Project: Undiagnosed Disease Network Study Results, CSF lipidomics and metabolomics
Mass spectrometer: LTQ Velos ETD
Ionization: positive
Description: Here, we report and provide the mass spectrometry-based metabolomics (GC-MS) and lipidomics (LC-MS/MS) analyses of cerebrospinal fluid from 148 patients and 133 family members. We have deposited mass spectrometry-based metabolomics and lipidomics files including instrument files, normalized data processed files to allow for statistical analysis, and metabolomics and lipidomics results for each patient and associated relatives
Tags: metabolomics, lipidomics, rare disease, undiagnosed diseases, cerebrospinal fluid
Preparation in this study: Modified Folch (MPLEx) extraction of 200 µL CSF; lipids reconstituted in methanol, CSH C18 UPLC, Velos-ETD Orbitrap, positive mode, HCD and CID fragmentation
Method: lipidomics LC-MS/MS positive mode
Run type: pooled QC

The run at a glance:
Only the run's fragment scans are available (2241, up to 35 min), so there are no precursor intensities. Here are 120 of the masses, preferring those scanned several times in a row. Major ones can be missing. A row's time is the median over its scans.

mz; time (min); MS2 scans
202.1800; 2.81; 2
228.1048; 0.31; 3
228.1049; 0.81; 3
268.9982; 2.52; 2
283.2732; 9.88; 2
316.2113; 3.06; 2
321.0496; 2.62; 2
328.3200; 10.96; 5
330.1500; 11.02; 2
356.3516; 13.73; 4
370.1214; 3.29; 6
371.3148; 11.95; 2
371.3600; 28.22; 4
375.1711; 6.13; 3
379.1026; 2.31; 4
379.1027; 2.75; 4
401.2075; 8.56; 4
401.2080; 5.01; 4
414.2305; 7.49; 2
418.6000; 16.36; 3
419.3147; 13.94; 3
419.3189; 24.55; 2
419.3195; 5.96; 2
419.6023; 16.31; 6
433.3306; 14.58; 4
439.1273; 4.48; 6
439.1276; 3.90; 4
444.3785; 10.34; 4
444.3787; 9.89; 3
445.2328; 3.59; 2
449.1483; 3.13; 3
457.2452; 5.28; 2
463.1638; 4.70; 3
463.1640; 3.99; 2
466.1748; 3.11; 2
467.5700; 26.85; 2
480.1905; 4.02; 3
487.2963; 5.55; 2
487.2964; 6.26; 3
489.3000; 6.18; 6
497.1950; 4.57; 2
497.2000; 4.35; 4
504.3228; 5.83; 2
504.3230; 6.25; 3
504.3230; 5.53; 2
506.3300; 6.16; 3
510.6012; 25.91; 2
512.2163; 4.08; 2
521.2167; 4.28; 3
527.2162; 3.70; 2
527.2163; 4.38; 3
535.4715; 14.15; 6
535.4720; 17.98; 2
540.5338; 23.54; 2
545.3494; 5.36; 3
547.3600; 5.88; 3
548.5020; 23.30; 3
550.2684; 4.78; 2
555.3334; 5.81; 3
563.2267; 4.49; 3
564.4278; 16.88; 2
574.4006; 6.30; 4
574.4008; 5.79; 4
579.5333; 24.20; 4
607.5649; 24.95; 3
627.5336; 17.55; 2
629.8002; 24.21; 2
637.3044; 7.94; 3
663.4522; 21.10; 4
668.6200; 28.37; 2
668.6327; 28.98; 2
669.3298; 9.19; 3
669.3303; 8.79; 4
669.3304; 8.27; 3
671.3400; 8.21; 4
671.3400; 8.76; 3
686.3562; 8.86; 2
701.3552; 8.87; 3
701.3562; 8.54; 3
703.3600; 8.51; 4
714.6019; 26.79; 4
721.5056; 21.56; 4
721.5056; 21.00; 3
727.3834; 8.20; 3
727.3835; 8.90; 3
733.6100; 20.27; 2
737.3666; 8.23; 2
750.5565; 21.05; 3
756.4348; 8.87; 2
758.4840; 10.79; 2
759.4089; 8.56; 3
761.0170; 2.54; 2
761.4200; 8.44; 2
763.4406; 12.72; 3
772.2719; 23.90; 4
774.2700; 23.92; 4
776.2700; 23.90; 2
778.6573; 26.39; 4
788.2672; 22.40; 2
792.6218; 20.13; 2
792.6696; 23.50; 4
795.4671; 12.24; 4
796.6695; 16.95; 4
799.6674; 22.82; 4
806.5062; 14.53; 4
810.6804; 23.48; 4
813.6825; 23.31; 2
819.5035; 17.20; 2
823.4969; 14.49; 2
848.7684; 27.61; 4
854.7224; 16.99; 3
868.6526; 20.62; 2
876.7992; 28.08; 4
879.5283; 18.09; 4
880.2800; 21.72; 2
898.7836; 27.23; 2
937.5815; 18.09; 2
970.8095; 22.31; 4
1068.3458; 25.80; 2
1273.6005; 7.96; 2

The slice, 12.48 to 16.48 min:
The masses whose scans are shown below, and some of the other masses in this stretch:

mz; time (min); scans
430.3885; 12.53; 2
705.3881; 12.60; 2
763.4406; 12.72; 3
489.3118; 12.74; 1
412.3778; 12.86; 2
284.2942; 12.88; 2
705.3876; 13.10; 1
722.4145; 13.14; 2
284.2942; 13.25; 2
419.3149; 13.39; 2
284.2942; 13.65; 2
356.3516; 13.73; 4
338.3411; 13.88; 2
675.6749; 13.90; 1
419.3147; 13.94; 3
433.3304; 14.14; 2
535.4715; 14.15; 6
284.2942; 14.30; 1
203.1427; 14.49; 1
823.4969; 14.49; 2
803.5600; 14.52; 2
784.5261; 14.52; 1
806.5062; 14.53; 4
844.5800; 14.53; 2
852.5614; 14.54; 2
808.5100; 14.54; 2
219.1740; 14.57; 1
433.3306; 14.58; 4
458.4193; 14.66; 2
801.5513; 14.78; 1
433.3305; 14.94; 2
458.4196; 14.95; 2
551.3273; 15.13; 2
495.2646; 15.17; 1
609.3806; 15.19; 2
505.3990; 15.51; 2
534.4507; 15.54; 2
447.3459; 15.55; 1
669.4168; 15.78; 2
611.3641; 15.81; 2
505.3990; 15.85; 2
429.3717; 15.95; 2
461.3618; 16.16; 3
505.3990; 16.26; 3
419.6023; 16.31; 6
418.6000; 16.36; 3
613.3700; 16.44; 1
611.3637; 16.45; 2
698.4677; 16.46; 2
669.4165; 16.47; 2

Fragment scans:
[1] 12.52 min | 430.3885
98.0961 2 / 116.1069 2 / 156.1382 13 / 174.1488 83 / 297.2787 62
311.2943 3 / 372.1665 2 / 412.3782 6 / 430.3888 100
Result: Likely formula C25H51NO4 ([M+H]+, ion C25H52NO4+). Likely class: Fatty Acyls.
Annotated peaks: 430.3888 = C25H52NO4+ (precursor); 412.3782 = C25H50NO3+ (H2O lost); 311.2943 = C20H39O2+; 297.2787 = C19H37O2+; 174.1488 = C9H20NO2+; 156.1382 = C9H18NO+
Chance of each structure for C25H51NO4 [M+H]+: CCCCCCCCCCCCCCCC(=O)OC(C)CN(CC(C)O)CC(C)O (in silico), p=0.17; not listed, p=0.83

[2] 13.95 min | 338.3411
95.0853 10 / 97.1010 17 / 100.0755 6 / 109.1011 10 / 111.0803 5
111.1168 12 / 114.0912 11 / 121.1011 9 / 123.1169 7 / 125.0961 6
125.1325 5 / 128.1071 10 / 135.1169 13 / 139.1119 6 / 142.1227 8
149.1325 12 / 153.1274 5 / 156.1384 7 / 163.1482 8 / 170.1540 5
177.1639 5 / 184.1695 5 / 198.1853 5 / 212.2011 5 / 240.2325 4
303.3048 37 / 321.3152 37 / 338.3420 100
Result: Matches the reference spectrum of FA 22:1 amide: C22H43NO, ion [M+H]+. The chain is known only by its carbons and double bonds.
Annotated peaks: 338.3420 = C22H44NO+ (precursor); 321.3152 = C22H41O+ (NH3 lost); 303.3048 = C22H39+ (H2O + NH3 lost); 240.2325 = C15H30NO+ (C7H14 lost); 212.2011 = C13H26NO+; 198.1853 = C12H24NO+; 184.1695 = C11H22NO+; 177.1639 = C13H21+; 170.1540 = C10H20NO+; 163.1482 = C12H19+; 156.1384 = C9H18NO+; 153.1274 = C10H17O+; 149.1325 = C11H17+; 142.1227 = C8H16NO+; 139.1119 = C9H15O+; 135.1169 = C10H15+; 128.1071 = C7H14NO+; 125.1325 = C9H17+; 123.1169 = C9H15+; 121.1011 = C9H13+; 114.0912 = C6H12NO+; 111.1168 = C8H15+; 109.1011 = C8H13+; 97.1010 = C7H13+

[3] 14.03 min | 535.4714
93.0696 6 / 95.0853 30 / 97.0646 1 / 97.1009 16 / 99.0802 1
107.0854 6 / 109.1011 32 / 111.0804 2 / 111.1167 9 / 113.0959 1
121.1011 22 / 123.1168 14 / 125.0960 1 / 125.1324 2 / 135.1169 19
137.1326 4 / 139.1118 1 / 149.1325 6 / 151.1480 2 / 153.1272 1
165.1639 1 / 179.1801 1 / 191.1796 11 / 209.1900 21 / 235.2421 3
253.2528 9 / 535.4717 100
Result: Ion formula C34H63O4+; adduct and structure open. Likely class: Glycerolipids.
Annotated peaks: 535.4717 = C34H63O4+ (precursor); 253.2528 = C17H33O+; 235.2421 = C17H31+; 209.1900 = C14H25O+; 191.1796 = C14H23+; 153.1272 = C10H17O+; 151.1480 = C11H19+; 149.1325 = C11H17+; 137.1326 = C10H17+; 135.1169 = C10H15+; 125.1324 = C9H17+; 123.1168 = C9H15+; 121.1011 = C9H13+; 111.1167 = C8H15+; 111.0804 = C7H11O+; 109.1011 = C8H13+; 107.0854 = C8H11+; 99.0802 = C6H11O+; 97.1009 = C7H13+; 97.0646 = C6H9O+; 95.0853 = C7H11+; 93.0696 = C7H9+

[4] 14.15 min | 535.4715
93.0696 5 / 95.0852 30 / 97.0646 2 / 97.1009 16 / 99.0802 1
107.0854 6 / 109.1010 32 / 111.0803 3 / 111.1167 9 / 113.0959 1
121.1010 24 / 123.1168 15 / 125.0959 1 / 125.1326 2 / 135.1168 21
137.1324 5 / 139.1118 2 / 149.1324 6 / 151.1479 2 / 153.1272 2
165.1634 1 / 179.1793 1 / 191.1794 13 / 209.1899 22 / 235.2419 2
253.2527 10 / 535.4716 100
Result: Ion formula C34H63O4+; adduct and structure open. Likely class: Glycerolipids.
Annotated peaks: 535.4716 = C34H63O4+ (precursor); 253.2527 = C17H33O+; 235.2419 = C17H31+; 209.1899 = C14H25O+; 191.1794 = C14H23+; 153.1272 = C10H17O+; 151.1479 = C11H19+; 149.1324 = C11H17+; 139.1118 = C9H15O+; 137.1324 = C10H17+; 135.1168 = C10H15+; 125.1326 = C9H17+; 125.0959 = C8H13O+; 123.1168 = C9H15+; 121.1010 = C9H13+; 111.1167 = C8H15+; 111.0803 = C7H11O+; 109.1010 = C8H13+; 107.0854 = C8H11+; 97.1009 = C7H13+; 97.0646 = C6H9O+; 95.0852 = C7H11+; 93.0696 = C7H9+

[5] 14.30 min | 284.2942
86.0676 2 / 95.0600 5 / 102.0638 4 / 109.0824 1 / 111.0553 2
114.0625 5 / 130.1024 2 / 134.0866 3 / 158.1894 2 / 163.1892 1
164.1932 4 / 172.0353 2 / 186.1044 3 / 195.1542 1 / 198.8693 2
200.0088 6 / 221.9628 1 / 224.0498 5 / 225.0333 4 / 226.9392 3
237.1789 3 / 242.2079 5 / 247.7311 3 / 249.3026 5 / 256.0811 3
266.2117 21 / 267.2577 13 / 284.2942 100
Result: Ion formula probably C18H38NO+.

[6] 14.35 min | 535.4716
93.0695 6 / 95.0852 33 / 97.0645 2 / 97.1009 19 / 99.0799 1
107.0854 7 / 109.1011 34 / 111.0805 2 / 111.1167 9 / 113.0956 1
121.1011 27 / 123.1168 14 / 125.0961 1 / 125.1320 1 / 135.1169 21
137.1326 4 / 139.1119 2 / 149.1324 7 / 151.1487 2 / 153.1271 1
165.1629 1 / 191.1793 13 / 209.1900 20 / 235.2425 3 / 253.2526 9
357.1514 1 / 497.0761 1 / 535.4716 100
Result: Ion formula C34H63O4+; adduct and structure open. Likely class: Glycerolipids.
Annotated peaks: 535.4716 = C34H63O4+ (precursor); 253.2526 = C17H33O+; 235.2425 = C17H31+; 209.1900 = C14H25O+; 191.1793 = C14H23+; 151.1487 = C11H19+; 149.1324 = C11H17+; 139.1119 = C9H15O+; 137.1326 = C10H17+; 135.1169 = C10H15+; 123.1168 = C9H15+; 121.1011 = C9H13+; 111.1167 = C8H15+; 111.0805 = C7H11O+; 109.1011 = C8H13+; 107.0854 = C8H11+; 97.1009 = C7H13+; 97.0645 = C6H9O+; 95.0852 = C7H11+; 93.0695 = C7H9+

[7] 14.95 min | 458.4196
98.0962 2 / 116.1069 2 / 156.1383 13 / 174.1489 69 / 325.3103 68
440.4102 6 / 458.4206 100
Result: Likely formula C27H55NO4 ([M+H]+, ion C27H56NO4+). Likely class: Fatty Acyls.
Annotated peaks: 458.4206 = C27H56NO4+ (precursor); 440.4102 = C27H54NO3+ (H2O lost); 325.3103 = C21H41O2+; 174.1489 = C9H20NO2+; 156.1383 = C9H18NO+
Chance of each structure for C27H55NO4 [M+H]+: CCCCCCCCCCCCCCCCCC(=O)OC(C)CN(CC(C)O)CC(C)O (in silico), p=0.10; not listed, p=0.90

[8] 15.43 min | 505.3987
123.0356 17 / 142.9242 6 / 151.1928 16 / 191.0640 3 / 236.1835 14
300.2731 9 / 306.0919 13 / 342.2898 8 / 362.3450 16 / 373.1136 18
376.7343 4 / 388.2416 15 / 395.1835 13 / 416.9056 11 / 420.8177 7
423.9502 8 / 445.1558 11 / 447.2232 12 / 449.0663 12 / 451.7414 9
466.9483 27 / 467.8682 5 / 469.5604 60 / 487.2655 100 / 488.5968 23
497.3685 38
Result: Ion formula probably C30H53N2O4+. This scan alone may not settle the call. Some main peaks are unassigned, so the spectrum may be mixed.

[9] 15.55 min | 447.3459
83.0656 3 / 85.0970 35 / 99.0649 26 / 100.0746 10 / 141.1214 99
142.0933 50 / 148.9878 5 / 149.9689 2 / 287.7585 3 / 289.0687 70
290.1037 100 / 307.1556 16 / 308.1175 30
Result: Ion formula probably C28H47O4+. This scan alone may not settle the call. Some main peaks are unassigned, so the spectrum may be mixed.

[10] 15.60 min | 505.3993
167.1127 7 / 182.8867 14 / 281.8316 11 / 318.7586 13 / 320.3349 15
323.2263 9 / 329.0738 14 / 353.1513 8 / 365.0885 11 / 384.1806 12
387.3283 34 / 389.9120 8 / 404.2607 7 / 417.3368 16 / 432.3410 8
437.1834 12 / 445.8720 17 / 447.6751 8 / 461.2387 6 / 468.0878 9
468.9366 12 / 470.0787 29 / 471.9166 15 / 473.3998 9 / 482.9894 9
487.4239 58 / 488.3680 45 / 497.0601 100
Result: Ion formula probably C30H53N2O4+. This scan alone may not settle the call. Some main peaks are unassigned, so the spectrum may be mixed.

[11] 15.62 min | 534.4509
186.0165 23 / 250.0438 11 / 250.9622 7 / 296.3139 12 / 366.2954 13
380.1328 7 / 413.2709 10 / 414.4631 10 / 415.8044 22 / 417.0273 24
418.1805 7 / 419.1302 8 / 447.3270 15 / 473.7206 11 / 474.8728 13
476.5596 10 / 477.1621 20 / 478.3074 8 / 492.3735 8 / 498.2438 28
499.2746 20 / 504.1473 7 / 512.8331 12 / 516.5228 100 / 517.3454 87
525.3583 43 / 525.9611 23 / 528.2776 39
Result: Ion formula probably C33H60NO4+. This scan alone may not settle the call. Some main peaks are unassigned, so the spectrum may be mixed.

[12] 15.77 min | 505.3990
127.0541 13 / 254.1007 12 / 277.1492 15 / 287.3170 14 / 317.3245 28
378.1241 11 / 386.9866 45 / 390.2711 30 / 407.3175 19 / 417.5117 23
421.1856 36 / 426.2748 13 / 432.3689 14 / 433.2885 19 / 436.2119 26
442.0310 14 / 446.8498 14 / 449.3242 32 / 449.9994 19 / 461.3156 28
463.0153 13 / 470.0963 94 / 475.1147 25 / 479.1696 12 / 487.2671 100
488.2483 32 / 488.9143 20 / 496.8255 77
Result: Ion formula probably C30H53N2O4+. This scan alone may not settle the call. Some main peaks are unassigned, so the spectrum may be mixed.

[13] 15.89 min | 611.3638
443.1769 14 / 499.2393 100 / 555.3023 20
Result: Ion formula probably C40H52O3P+. Likely class: Benzene and substituted derivatives.
Annotated peaks: 555.3023 = C36H44O3P+ (C4H8 lost); 499.2393 = C32H36O3P+; 443.1769 = C28H28O3P+
Chance of each structure for C40H51O3P [M+H]+: CC(C)(C)c1ccc(OP(Oc2ccc(-c3ccccc3)cc2)Oc2ccc(C(C)(C)C)cc2C(C)(C)C)c(C(C)(C)C)c1 (in silico), p=0.10; not listed, p=0.90

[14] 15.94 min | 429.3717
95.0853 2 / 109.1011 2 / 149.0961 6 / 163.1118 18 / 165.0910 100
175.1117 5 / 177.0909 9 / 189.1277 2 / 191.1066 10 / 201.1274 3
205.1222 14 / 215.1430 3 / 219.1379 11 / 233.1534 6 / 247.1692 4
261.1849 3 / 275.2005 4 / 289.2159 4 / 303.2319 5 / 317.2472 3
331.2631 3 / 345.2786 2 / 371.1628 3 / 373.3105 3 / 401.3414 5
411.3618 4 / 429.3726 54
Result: Ion formula C29H49O2+; adduct and structure open. Likely class: Prenol lipids.
Annotated peaks: 429.3726 = C29H49O2+ (precursor); 401.3414 = C27H45O2+ (C2H4 lost); 303.2319 = C20H31O2+; 289.2159 = C19H29O2+; 275.2005 = C18H27O2+; 247.1692 = C16H23O2+; 233.1534 = C15H21O2+; 219.1379 = C14H19O2+; 205.1222 = C13H17O2+; 191.1066 = C12H15O2+; 177.0909 = C11H13O2+; 175.1117 = C12H15O+; 165.0910 = C10H13O2+; 163.1118 = C11H15O+; 149.0961 = C10H13O+

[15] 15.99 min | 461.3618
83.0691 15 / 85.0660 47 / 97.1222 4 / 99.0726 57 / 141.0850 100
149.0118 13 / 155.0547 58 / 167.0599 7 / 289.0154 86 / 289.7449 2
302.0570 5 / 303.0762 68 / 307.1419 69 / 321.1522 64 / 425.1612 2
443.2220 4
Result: Ion formula C29H49O4+; adduct and structure open. This scan alone may not settle the call. Some main peaks are unassigned, so the spectrum may be mixed.

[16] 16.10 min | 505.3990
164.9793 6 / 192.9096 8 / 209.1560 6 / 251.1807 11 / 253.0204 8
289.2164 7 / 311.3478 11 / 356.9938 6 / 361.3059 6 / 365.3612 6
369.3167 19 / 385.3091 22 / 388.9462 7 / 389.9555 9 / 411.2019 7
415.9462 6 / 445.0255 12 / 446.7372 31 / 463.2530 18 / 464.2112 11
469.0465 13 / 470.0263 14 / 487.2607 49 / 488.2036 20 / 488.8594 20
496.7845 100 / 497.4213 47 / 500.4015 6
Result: Ion formula probably C30H53N2O4+. This scan alone may not settle the call. Some main peaks are unassigned, so the spectrum may be mixed.

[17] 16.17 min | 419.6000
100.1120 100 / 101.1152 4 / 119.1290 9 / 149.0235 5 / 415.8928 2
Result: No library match. No formula scored well. Low-mass fragments fit 119.1290 C4H15N4+, 100.1120 C6H14N+.

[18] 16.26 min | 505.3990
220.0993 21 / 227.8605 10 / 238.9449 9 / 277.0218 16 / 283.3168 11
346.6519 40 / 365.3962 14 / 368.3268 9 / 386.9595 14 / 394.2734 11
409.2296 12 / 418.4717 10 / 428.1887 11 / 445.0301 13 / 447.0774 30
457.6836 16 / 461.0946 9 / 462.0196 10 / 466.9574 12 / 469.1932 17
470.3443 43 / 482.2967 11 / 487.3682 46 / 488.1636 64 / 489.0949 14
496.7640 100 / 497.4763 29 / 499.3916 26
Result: Ion formula probably C30H53N2O4+. This scan alone may not settle the call. Some main peaks are unassigned, so the spectrum may be mixed.

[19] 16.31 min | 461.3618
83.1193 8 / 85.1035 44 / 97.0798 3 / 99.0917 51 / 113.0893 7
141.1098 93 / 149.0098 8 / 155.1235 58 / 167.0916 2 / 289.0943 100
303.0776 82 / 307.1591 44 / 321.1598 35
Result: Ion formula C29H49O4+; adduct and structure open. This scan alone may not settle the call. Some main peaks are unassigned, so the spectrum may be mixed.

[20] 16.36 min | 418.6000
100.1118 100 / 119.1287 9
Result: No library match. No formula scored well. Low-mass fragments fit 119.1287 C4H15N4+, 100.1118 C6H14N+.

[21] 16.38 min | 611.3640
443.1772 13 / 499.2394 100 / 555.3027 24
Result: Ion formula probably C40H52O3P+. Likely class: Benzene and substituted derivatives.
Annotated peaks: 555.3027 = C36H44O3P+ (C4H8 lost); 499.2394 = C32H36O3P+; 443.1772 = C28H28O3P+
Chance of each structure for C40H51O3P [M+H]+: CC(C)(C)c1ccc(OP(Oc2ccc(-c3ccccc3)cc2)Oc2ccc(C(C)(C)C)cc2C(C)(C)C)c(C(C)(C)C)c1 (in silico), p=0.10; not listed, p=0.90

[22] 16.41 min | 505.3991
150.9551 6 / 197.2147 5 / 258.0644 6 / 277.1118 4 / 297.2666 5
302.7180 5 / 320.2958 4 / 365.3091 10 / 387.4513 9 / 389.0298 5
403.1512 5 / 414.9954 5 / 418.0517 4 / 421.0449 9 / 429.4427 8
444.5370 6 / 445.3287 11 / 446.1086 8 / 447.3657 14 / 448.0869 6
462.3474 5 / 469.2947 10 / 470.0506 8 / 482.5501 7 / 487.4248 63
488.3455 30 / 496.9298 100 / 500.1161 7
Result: Ion formula probably C30H53N2O4+. This scan alone may not settle the call. Some main peaks are unassigned, so the spectrum may be mixed.

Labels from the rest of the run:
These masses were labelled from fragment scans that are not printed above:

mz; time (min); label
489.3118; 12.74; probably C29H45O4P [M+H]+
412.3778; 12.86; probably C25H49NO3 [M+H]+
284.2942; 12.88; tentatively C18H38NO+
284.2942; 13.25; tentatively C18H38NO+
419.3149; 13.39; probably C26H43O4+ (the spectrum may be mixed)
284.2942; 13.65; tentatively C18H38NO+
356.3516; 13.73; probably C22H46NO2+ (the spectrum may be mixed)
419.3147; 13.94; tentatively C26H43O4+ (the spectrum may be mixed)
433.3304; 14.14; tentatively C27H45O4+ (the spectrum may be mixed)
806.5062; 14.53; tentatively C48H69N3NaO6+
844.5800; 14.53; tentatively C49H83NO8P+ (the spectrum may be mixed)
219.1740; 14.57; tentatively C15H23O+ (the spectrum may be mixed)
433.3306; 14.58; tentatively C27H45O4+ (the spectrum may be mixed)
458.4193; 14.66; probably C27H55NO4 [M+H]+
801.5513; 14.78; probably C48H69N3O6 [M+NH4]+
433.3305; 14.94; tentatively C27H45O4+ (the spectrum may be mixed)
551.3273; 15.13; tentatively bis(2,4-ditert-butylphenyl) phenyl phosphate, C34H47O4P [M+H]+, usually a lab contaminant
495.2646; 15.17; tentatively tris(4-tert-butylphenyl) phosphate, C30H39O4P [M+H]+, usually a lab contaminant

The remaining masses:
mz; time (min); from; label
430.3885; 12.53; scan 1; probably C25H51NO4 [M+H]+
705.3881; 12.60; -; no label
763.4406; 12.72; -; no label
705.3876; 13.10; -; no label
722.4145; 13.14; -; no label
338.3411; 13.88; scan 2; putatively FA 22:1 amide, C22H43NO [M+H]+, usually a lab contaminant
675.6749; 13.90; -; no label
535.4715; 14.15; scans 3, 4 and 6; C34H63O4+
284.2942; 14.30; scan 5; tentatively C18H38NO+
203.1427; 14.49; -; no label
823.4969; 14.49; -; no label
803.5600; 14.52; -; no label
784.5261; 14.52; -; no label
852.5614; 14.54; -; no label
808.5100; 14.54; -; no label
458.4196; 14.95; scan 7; probably C27H55NO4 [M+H]+
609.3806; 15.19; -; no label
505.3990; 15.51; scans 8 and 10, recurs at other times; tentatively C30H53N2O4+ (the spectrum may be mixed) (perhaps background, or a peak's tail)
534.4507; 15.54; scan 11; tentatively C33H60NO4+ (the spectrum may be mixed)
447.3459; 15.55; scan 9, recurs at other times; tentatively C28H47O4+ (the spectrum may be mixed) (perhaps background, or a peak's tail)
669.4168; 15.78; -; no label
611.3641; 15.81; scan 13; tentatively C40H52O3P+
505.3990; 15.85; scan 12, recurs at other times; tentatively C30H53N2O4+ (the spectrum may be mixed) (perhaps background, or a peak's tail)
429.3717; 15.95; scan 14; C29H49O2+
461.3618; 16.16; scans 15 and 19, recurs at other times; probably C29H49O4+ (the spectrum may be mixed) (perhaps background, or a peak's tail)
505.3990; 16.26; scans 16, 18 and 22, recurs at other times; tentatively C30H53N2O4+ (the spectrum may be mixed) (perhaps background, or a peak's tail)
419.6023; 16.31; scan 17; no label
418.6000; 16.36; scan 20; no label
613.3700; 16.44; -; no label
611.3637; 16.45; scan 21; tentatively C40H52O3P+
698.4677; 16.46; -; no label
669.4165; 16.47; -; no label